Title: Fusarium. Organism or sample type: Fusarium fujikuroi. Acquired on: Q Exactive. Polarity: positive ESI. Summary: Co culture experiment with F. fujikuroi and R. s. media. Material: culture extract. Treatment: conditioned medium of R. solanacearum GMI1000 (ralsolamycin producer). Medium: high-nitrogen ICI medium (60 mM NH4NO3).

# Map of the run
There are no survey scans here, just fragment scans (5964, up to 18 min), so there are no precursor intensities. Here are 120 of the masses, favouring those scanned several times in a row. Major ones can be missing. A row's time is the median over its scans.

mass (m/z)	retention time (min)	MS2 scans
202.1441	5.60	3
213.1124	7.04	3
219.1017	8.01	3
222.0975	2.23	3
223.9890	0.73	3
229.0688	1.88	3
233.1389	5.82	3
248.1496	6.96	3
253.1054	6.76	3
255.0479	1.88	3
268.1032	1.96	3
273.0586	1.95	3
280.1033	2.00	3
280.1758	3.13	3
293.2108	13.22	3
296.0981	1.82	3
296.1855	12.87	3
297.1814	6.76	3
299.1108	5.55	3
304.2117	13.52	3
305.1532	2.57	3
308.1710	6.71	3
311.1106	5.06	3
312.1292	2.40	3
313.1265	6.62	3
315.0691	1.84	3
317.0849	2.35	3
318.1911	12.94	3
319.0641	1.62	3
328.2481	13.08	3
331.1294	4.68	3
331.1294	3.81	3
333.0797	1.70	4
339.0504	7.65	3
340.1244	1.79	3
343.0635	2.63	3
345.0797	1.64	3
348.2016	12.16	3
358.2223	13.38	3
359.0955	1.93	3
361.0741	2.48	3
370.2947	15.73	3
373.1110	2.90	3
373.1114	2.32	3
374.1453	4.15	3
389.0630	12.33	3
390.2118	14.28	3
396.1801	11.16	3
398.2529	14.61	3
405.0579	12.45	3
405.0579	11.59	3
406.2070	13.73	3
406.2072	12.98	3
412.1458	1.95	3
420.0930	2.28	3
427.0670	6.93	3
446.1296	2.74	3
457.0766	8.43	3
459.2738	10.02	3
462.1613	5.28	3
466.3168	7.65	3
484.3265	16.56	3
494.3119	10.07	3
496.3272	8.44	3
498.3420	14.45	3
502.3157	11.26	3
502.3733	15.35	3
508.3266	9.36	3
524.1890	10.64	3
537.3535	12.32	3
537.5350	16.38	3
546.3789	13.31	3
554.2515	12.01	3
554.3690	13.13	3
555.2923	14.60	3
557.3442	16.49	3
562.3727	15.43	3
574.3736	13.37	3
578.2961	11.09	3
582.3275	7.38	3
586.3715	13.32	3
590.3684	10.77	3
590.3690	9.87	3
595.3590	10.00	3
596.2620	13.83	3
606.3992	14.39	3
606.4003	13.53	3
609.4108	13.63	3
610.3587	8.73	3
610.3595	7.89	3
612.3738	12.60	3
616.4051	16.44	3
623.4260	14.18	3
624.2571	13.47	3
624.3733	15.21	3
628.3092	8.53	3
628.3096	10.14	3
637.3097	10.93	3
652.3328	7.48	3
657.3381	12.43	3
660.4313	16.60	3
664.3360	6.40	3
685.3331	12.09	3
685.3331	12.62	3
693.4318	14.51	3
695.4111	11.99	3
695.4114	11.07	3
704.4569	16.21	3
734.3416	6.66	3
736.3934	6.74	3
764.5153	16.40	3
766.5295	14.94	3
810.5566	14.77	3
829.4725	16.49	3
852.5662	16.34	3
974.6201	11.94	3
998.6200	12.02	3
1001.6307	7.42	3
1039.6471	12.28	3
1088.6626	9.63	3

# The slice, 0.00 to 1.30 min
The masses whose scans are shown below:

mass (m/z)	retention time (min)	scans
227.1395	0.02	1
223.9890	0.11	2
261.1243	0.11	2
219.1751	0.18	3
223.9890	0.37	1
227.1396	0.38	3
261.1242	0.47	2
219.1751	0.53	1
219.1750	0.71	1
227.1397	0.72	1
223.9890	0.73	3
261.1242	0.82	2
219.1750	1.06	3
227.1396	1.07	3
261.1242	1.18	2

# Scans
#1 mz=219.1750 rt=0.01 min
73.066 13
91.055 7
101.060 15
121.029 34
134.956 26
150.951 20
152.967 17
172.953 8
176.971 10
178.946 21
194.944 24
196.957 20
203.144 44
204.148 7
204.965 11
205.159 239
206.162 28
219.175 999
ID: Best ion formula, uncertain: C15H23O+.
Fragment ions:
  219.175: C15H23O+ precursor
  205.159: C14H21O+ loss of CH2
  203.144: C14H19O+ loss of CH4
  73.066: C4H9O+

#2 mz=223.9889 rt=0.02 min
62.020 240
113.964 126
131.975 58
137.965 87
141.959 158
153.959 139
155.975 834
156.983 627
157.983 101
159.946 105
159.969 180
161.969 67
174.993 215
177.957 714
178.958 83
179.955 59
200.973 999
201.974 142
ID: Reads as inorganic or metal-containing ion.

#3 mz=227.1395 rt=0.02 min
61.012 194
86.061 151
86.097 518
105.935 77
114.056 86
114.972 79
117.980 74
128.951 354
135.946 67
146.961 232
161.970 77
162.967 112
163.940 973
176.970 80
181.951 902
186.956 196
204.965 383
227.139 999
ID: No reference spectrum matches. No confident formula. Low-mass fragments fit 114.056 C5H8NO2+, 86.097 C5H12N+, 86.061 C4H8NO+.

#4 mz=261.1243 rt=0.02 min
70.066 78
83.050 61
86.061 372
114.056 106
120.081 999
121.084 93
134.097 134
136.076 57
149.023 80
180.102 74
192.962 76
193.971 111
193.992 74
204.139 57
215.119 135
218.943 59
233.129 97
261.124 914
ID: [M+H]+ of C14H16N2O3; a weak lead is cyclo(Phe-4-Hyp), O=C1C(Cc2ccccc2)N=C(O)C2CC(O)CN12 or something close to it. Likely class: Carboxylic acids and derivatives.
Fragment ions:
  261.124: C14H17N2O3+ precursor
  233.129: C13H17N2O2+ loss of CO
  215.119: C13H15N2O+ loss of CH2O2
  180.102: C10H14NO2+ loss of C4H3NO
  149.023: C8H5O3+
  136.076: C8H10NO+
  134.097: C9H12N+
  120.081: C8H10N+
  114.056: C5H8NO2+
  86.061: C4H8NO+
  83.050: C5H7O+
  70.066: C4H8N+
Candidates for C14H16N2O3 [M+H]+, with the chance of each:
  cyclo(Phe-4-Hyp), O=C1C(Cc2ccccc2)N=C(O)C2CC(O)CN12 (17%)
  cyclo(-L-Phe-D-6-Hyp), O=C1C(Cc2ccccc2)N=C(O)C2(O)CCCN12 (7%)
  something else (76%)

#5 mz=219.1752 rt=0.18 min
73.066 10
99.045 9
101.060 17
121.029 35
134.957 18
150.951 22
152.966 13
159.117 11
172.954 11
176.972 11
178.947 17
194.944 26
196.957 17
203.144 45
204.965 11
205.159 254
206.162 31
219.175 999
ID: Best ion formula, uncertain: C15H23O+.
Fragment ions:
  219.175: C15H23O+ precursor
  205.159: C14H21O+ loss of CH2
  203.144: C14H19O+ loss of CH4
  159.117: C12H15+ loss of C3H8O

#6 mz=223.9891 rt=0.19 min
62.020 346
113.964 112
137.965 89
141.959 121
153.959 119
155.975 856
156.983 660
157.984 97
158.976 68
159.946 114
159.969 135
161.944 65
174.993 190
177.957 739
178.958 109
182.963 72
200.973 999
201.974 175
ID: Reads as inorganic or metal-containing ion.

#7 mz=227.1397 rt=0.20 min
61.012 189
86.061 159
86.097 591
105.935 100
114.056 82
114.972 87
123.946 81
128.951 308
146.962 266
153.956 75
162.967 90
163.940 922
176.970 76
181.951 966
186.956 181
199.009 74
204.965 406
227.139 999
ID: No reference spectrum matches. No confident formula. Low-mass fragments fit 114.056 C5H8NO2+, 86.097 C5H12N+, 86.061 C4H8NO+.

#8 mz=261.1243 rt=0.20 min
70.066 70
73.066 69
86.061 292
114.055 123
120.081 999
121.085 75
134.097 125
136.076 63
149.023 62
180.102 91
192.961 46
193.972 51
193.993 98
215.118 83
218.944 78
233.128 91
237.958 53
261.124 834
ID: [M+H]+ of C14H16N2O3; a weak lead is cyclo(Phe-4-Hyp), O=C1C(Cc2ccccc2)N=C(O)C2CC(O)CN12 or something close to it. Likely class: Carboxylic acids and derivatives.
Fragment ions:
  261.124: C14H17N2O3+ precursor
  215.118: C13H15N2O+ loss of CH2O2
  180.102: C10H14NO2+ loss of C4H3NO
  149.023: C8H5O3+
  136.076: C8H10NO+
  134.097: C9H12N+
  120.081: C8H10N+
  114.055: C5H8NO2+
  86.061: C4H8NO+
  73.066: C4H9O+
  70.066: C4H8N+
Candidates for C14H16N2O3 [M+H]+, with the chance of each:
  cyclo(Phe-4-Hyp), O=C1C(Cc2ccccc2)N=C(O)C2CC(O)CN12 (17%)
  cyclo(-L-Phe-D-6-Hyp), O=C1C(Cc2ccccc2)N=C(O)C2(O)CCCN12 (7%)
  something else (76%)

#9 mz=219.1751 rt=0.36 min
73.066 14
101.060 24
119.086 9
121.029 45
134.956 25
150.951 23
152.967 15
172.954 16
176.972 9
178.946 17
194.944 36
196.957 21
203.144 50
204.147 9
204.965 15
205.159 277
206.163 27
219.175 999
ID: Best ion formula, uncertain: C15H23O+.
Fragment ions:
  219.175: C15H23O+ precursor
  205.159: C14H21O+ loss of CH2
  203.144: C14H19O+ loss of CH4
  73.066: C4H9O+

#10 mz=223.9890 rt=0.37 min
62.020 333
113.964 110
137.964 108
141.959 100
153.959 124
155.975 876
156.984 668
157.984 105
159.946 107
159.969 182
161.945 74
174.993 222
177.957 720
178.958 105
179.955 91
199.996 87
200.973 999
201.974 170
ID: Reads as inorganic or metal-containing ion.

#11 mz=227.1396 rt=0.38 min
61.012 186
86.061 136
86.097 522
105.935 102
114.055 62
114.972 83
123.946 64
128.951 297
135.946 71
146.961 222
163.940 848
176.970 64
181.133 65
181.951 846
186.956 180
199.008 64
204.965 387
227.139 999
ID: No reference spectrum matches. No confident formula. Low-mass fragments fit 114.055 C5H8NO2+, 86.097 C5H12N+, 86.061 C4H8NO+.

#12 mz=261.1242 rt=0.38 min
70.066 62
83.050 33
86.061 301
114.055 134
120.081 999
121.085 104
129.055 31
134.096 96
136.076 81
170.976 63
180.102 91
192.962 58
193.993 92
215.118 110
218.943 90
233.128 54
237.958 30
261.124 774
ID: [M+H]+ of C14H16N2O3; a weak lead is cyclo(Phe-4-Hyp), O=C1C(Cc2ccccc2)N=C(O)C2CC(O)CN12 or something close to it. Likely class: Carboxylic acids and derivatives.
Fragment ions:
  261.124: C14H17N2O3+ precursor
  215.118: C13H15N2O+ loss of CH2O2
  180.102: C10H14NO2+ loss of C4H3NO
  136.076: C8H10NO+
  134.096: C9H12N+
  120.081: C8H10N+
  114.055: C5H8NO2+
  86.061: C4H8NO+
  70.066: C4H8N+
Candidates for C14H16N2O3 [M+H]+, with the chance of each:
  cyclo(Phe-4-Hyp), O=C1C(Cc2ccccc2)N=C(O)C2CC(O)CN12 (17%)
  cyclo(-L-Phe-D-6-Hyp), O=C1C(Cc2ccccc2)N=C(O)C2(O)CCCN12 (7%)
  something else (76%)

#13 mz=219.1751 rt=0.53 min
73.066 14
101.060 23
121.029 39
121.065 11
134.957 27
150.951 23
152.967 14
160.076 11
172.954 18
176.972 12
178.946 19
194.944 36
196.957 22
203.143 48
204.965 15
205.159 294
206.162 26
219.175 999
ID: Best ion formula, uncertain: C15H23O+.
Fragment ions:
  219.175: C15H23O+ precursor
  205.159: C14H21O+ loss of CH2
  203.143: C14H19O+ loss of CH4
  73.066: C4H9O+

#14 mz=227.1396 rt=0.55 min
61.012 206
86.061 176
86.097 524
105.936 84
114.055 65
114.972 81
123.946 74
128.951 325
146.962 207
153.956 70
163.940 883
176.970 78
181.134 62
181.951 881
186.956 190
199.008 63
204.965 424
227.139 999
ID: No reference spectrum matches. No confident formula. Low-mass fragments fit 114.055 C5H8NO2+, 86.097 C5H12N+, 86.061 C4H8NO+.

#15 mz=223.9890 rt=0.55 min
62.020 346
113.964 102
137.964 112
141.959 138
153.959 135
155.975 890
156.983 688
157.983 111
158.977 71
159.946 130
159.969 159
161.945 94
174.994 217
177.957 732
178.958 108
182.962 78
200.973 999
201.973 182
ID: Reads as inorganic or metal-containing ion.

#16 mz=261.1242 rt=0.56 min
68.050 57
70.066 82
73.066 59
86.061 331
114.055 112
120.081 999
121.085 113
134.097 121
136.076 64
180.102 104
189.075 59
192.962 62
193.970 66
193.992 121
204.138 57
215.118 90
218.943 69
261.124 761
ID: [M+H]+ of C14H16N2O3; a weak lead is cyclo(Phe-4-Hyp), O=C1C(Cc2ccccc2)N=C(O)C2CC(O)CN12 or something close to it. Likely class: Carboxylic acids and derivatives.
Fragment ions:
  261.124: C14H17N2O3+ precursor
  215.118: C13H15N2O+ loss of CH2O2
  180.102: C10H14NO2+ loss of C4H3NO
  136.076: C8H10NO+
  134.097: C9H12N+
  120.081: C8H10N+
  114.055: C5H8NO2+
  86.061: C4H8NO+
  73.066: C4H9O+
  70.066: C4H8N+
  68.050: C4H6N+
Candidates for C14H16N2O3 [M+H]+, with the chance of each:
  cyclo(Phe-4-Hyp), O=C1C(Cc2ccccc2)N=C(O)C2CC(O)CN12 (17%)
  cyclo(-L-Phe-D-6-Hyp), O=C1C(Cc2ccccc2)N=C(O)C2(O)CCCN12 (7%)
  something else (76%)

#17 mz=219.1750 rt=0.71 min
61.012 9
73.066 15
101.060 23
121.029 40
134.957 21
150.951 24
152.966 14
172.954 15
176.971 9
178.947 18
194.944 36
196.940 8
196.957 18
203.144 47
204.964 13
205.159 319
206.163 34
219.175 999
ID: Best ion formula, uncertain: C15H23O+.
Fragment ions:
  219.175: C15H23O+ precursor
  205.159: C14H21O+ loss of CH2
  203.144: C14H19O+ loss of CH4
  73.066: C4H9O+

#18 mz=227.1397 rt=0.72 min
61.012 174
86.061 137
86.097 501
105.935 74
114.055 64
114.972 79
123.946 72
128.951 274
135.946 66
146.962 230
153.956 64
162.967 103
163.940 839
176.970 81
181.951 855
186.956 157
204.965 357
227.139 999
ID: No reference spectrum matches. No confident formula. Low-mass fragments fit 114.055 C5H8NO2+, 86.097 C5H12N+, 86.061 C4H8NO+.

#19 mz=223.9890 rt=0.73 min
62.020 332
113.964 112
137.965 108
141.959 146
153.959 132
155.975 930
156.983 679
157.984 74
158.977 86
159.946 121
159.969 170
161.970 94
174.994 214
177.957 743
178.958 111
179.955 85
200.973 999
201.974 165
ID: Reads as inorganic or metal-containing ion.

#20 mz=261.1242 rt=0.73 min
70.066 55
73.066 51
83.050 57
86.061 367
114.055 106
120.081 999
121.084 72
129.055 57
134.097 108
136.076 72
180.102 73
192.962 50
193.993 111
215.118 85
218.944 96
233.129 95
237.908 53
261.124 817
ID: [M+H]+ of C14H16N2O3; a weak lead is cyclo(Phe-4-Hyp), O=C1C(Cc2ccccc2)N=C(O)C2CC(O)CN12 or something close to it.
Fragment ions:
  261.124: C14H17N2O3+ precursor
  233.129: C13H17N2O2+ loss of CO
  215.118: C13H15N2O+ loss of CH2O2
  180.102: C10H14NO2+ loss of C4H3NO
  136.076: C8H10NO+
  134.097: C9H12N+
  129.055: C6H9O3+
  120.081: C8H10N+
  114.055: C5H8NO2+
  86.061: C4H8NO+
  83.050: C5H7O+
  73.066: C4H9O+
  70.066: C4H8N+
Candidates for C14H16N2O3 [M+H]+, with the chance of each:
  cyclo(Phe-4-Hyp), O=C1C(Cc2ccccc2)N=C(O)C2CC(O)CN12 (17%)
  cyclo(-L-Phe-D-6-Hyp), O=C1C(Cc2ccccc2)N=C(O)C2(O)CCCN12 (7%)
  something else (76%)

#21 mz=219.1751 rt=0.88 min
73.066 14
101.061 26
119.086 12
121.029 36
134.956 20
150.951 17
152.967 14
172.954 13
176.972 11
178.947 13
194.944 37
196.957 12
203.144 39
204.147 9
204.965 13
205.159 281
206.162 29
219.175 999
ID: Best ion formula, uncertain: C15H23O+.
Fragment ions:
  219.175: C15H23O+ precursor
  205.159: C14H21O+ loss of CH2
  203.144: C14H19O+ loss of CH4
  119.086: C9H11+
  73.066: C4H9O+

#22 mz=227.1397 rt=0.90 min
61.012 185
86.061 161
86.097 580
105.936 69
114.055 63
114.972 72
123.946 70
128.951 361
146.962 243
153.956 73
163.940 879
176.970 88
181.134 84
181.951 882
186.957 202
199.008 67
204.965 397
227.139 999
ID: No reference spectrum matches. No confident formula. Low-mass fragments fit 114.055 C5H8NO2+, 86.097 C5H12N+, 86.061 C4H8NO+.

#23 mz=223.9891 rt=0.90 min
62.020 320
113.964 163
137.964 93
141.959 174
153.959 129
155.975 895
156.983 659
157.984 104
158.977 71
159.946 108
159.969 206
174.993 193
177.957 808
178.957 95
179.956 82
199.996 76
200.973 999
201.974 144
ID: Reads as inorganic or metal-containing ion.

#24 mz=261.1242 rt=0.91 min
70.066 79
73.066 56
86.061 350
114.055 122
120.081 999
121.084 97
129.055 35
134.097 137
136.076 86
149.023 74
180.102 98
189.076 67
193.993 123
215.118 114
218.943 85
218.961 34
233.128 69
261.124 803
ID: [M+H]+ of C14H16N2O3; a weak lead is cyclo(Phe-4-Hyp), O=C1C(Cc2ccccc2)N=C(O)C2CC(O)CN12 or something close to it.
Fragment ions:
  261.124: C14H17N2O3+ precursor
  215.118: C13H15N2O+ loss of CH2O2
  180.102: C10H14NO2+ loss of C4H3NO
  149.023: C8H5O3+
  136.076: C8H10NO+
  134.097: C9H12N+
  120.081: C8H10N+
  114.055: C5H8NO2+
  86.061: C4H8NO+
  73.066: C4H9O+
  70.066: C4H8N+
Candidates for C14H16N2O3 [M+H]+, with the chance of each:
  cyclo(Phe-4-Hyp), O=C1C(Cc2ccccc2)N=C(O)C2CC(O)CN12 (17%)
  cyclo(-L-Phe-D-6-Hyp), O=C1C(Cc2ccccc2)N=C(O)C2(O)CCCN12 (7%)
  something else (76%)

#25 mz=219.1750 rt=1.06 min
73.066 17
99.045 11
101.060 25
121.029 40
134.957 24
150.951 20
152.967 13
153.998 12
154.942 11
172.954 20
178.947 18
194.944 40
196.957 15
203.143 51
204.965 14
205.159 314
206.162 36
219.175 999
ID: Best ion formula, uncertain: C15H23O+.
Fragment ions:
  219.175: C15H23O+ precursor
  205.159: C14H21O+ loss of CH2
  203.143: C14H19O+ loss of CH4
  73.066: C4H9O+

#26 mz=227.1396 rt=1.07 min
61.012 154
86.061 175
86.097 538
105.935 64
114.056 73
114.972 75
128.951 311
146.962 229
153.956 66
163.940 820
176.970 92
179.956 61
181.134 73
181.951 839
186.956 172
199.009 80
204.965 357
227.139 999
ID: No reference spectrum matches. No confident formula. Low-mass fragments fit 114.056 C5H8NO2+, 86.097 C5H12N+, 86.061 C4H8NO+.

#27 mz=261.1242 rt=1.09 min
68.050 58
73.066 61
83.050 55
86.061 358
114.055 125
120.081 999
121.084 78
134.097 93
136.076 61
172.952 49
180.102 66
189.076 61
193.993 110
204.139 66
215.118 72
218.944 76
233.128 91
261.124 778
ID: [M+H]+ of C14H16N2O3; a weak lead is cyclo(Phe-4-Hyp), O=C1C(Cc2ccccc2)N=C(O)C2CC(O)CN12 or something close to it. Likely class: Carboxylic acids and derivatives.
Fragment ions:
  261.124: C14H17N2O3+ precursor
  215.118: C13H15N2O+ loss of CH2O2
  180.102: C10H14NO2+ loss of C4H3NO
  136.076: C8H10NO+
  134.097: C9H12N+
  120.081: C8H10N+
  114.055: C5H8NO2+
  86.061: C4H8NO+
  83.050: C5H7O+
  73.066: C4H9O+
  68.050: C4H6N+
Candidates for C14H16N2O3 [M+H]+, with the chance of each:
  cyclo(Phe-4-Hyp), O=C1C(Cc2ccccc2)N=C(O)C2CC(O)CN12 (17%)
  cyclo(-L-Phe-D-6-Hyp), O=C1C(Cc2ccccc2)N=C(O)C2(O)CCCN12 (7%)
  something else (76%)

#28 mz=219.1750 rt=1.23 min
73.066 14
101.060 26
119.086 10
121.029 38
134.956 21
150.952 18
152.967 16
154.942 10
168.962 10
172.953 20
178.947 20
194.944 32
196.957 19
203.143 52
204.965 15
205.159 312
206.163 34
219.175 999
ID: Best ion formula, uncertain: C15H23O+.
Fragment ions:
  219.175: C15H23O+ precursor
  205.159: C14H21O+ loss of CH2
  203.143: C14H19O+ loss of CH4
  73.066: C4H9O+

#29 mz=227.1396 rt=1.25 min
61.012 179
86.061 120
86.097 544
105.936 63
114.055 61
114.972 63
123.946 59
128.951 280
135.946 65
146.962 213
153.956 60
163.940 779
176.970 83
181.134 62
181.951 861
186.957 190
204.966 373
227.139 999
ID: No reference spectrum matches. No confident formula. Low-mass fragments fit 114.055 C5H8NO2+, 86.097 C5H12N+, 86.061 C4H8NO+.

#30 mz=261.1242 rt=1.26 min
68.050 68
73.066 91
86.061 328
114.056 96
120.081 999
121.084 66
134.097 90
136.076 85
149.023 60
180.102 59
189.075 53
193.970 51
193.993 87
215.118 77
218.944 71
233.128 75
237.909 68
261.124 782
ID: [M+H]+ of C14H16N2O3; a weak lead is cyclo(Phe-4-Hyp), O=C1C(Cc2ccccc2)N=C(O)C2CC(O)CN12 or something close to it. Likely class: Carboxylic acids and derivatives.
Fragment ions:
  261.124: C14H17N2O3+ precursor
  215.118: C13H15N2O+ loss of CH2O2
  180.102: C10H14NO2+ loss of C4H3NO
  149.023: C8H5O3+
  136.076: C8H10NO+
  134.097: C9H12N+
  120.081: C8H10N+
  114.056: C5H8NO2+
  86.061: C4H8NO+
  73.066: C4H9O+
  68.050: C4H6N+
Candidates for C14H16N2O3 [M+H]+, with the chance of each:
  cyclo(Phe-4-Hyp), O=C1C(Cc2ccccc2)N=C(O)C2CC(O)CN12 (18%)
  cyclo(-L-Phe-D-6-Hyp), O=C1C(Cc2ccccc2)N=C(O)C2(O)CCCN12 (7%)
  something else (75%)

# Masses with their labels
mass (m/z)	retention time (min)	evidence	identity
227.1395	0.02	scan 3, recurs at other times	unassigned (perhaps background, or a peak's tail)
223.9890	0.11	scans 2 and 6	probably an inorganic or metal-containing ion
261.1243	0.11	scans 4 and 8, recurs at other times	tentatively cyclo(Phe-4-Hyp) or an isomer, C14H16N2O3 [M+H]+ (perhaps background, or a peak's tail)
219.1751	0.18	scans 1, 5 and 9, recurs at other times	tentatively C15H23O+ (perhaps background, or a peak's tail)
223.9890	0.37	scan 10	probably an inorganic or metal-containing ion
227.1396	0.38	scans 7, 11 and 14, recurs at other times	unassigned (perhaps background, or a peak's tail)
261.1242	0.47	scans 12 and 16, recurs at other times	tentatively cyclo(Phe-4-Hyp) or an isomer, C14H16N2O3 [M+H]+ (perhaps background, or a peak's tail)
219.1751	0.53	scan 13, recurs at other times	tentatively C15H23O+ (perhaps background, or a peak's tail)
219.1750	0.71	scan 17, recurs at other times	tentatively C15H23O+ (perhaps background, or a peak's tail)
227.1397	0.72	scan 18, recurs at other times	unassigned (perhaps background, or a peak's tail)
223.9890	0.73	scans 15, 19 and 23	probably an inorganic or metal-containing ion
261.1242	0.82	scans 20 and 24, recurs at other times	tentatively cyclo(Phe-4-Hyp) or an isomer, C14H16N2O3 [M+H]+ (perhaps background, or a peak's tail)
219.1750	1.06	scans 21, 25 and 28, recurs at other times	tentatively C15H23O+ (perhaps background, or a peak's tail)
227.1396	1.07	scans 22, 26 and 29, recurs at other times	unassigned (perhaps background, or a peak's tail)
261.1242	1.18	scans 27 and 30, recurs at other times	tentatively cyclo(Phe-4-Hyp) or an isomer, C14H16N2O3 [M+H]+ (perhaps background, or a peak's tail)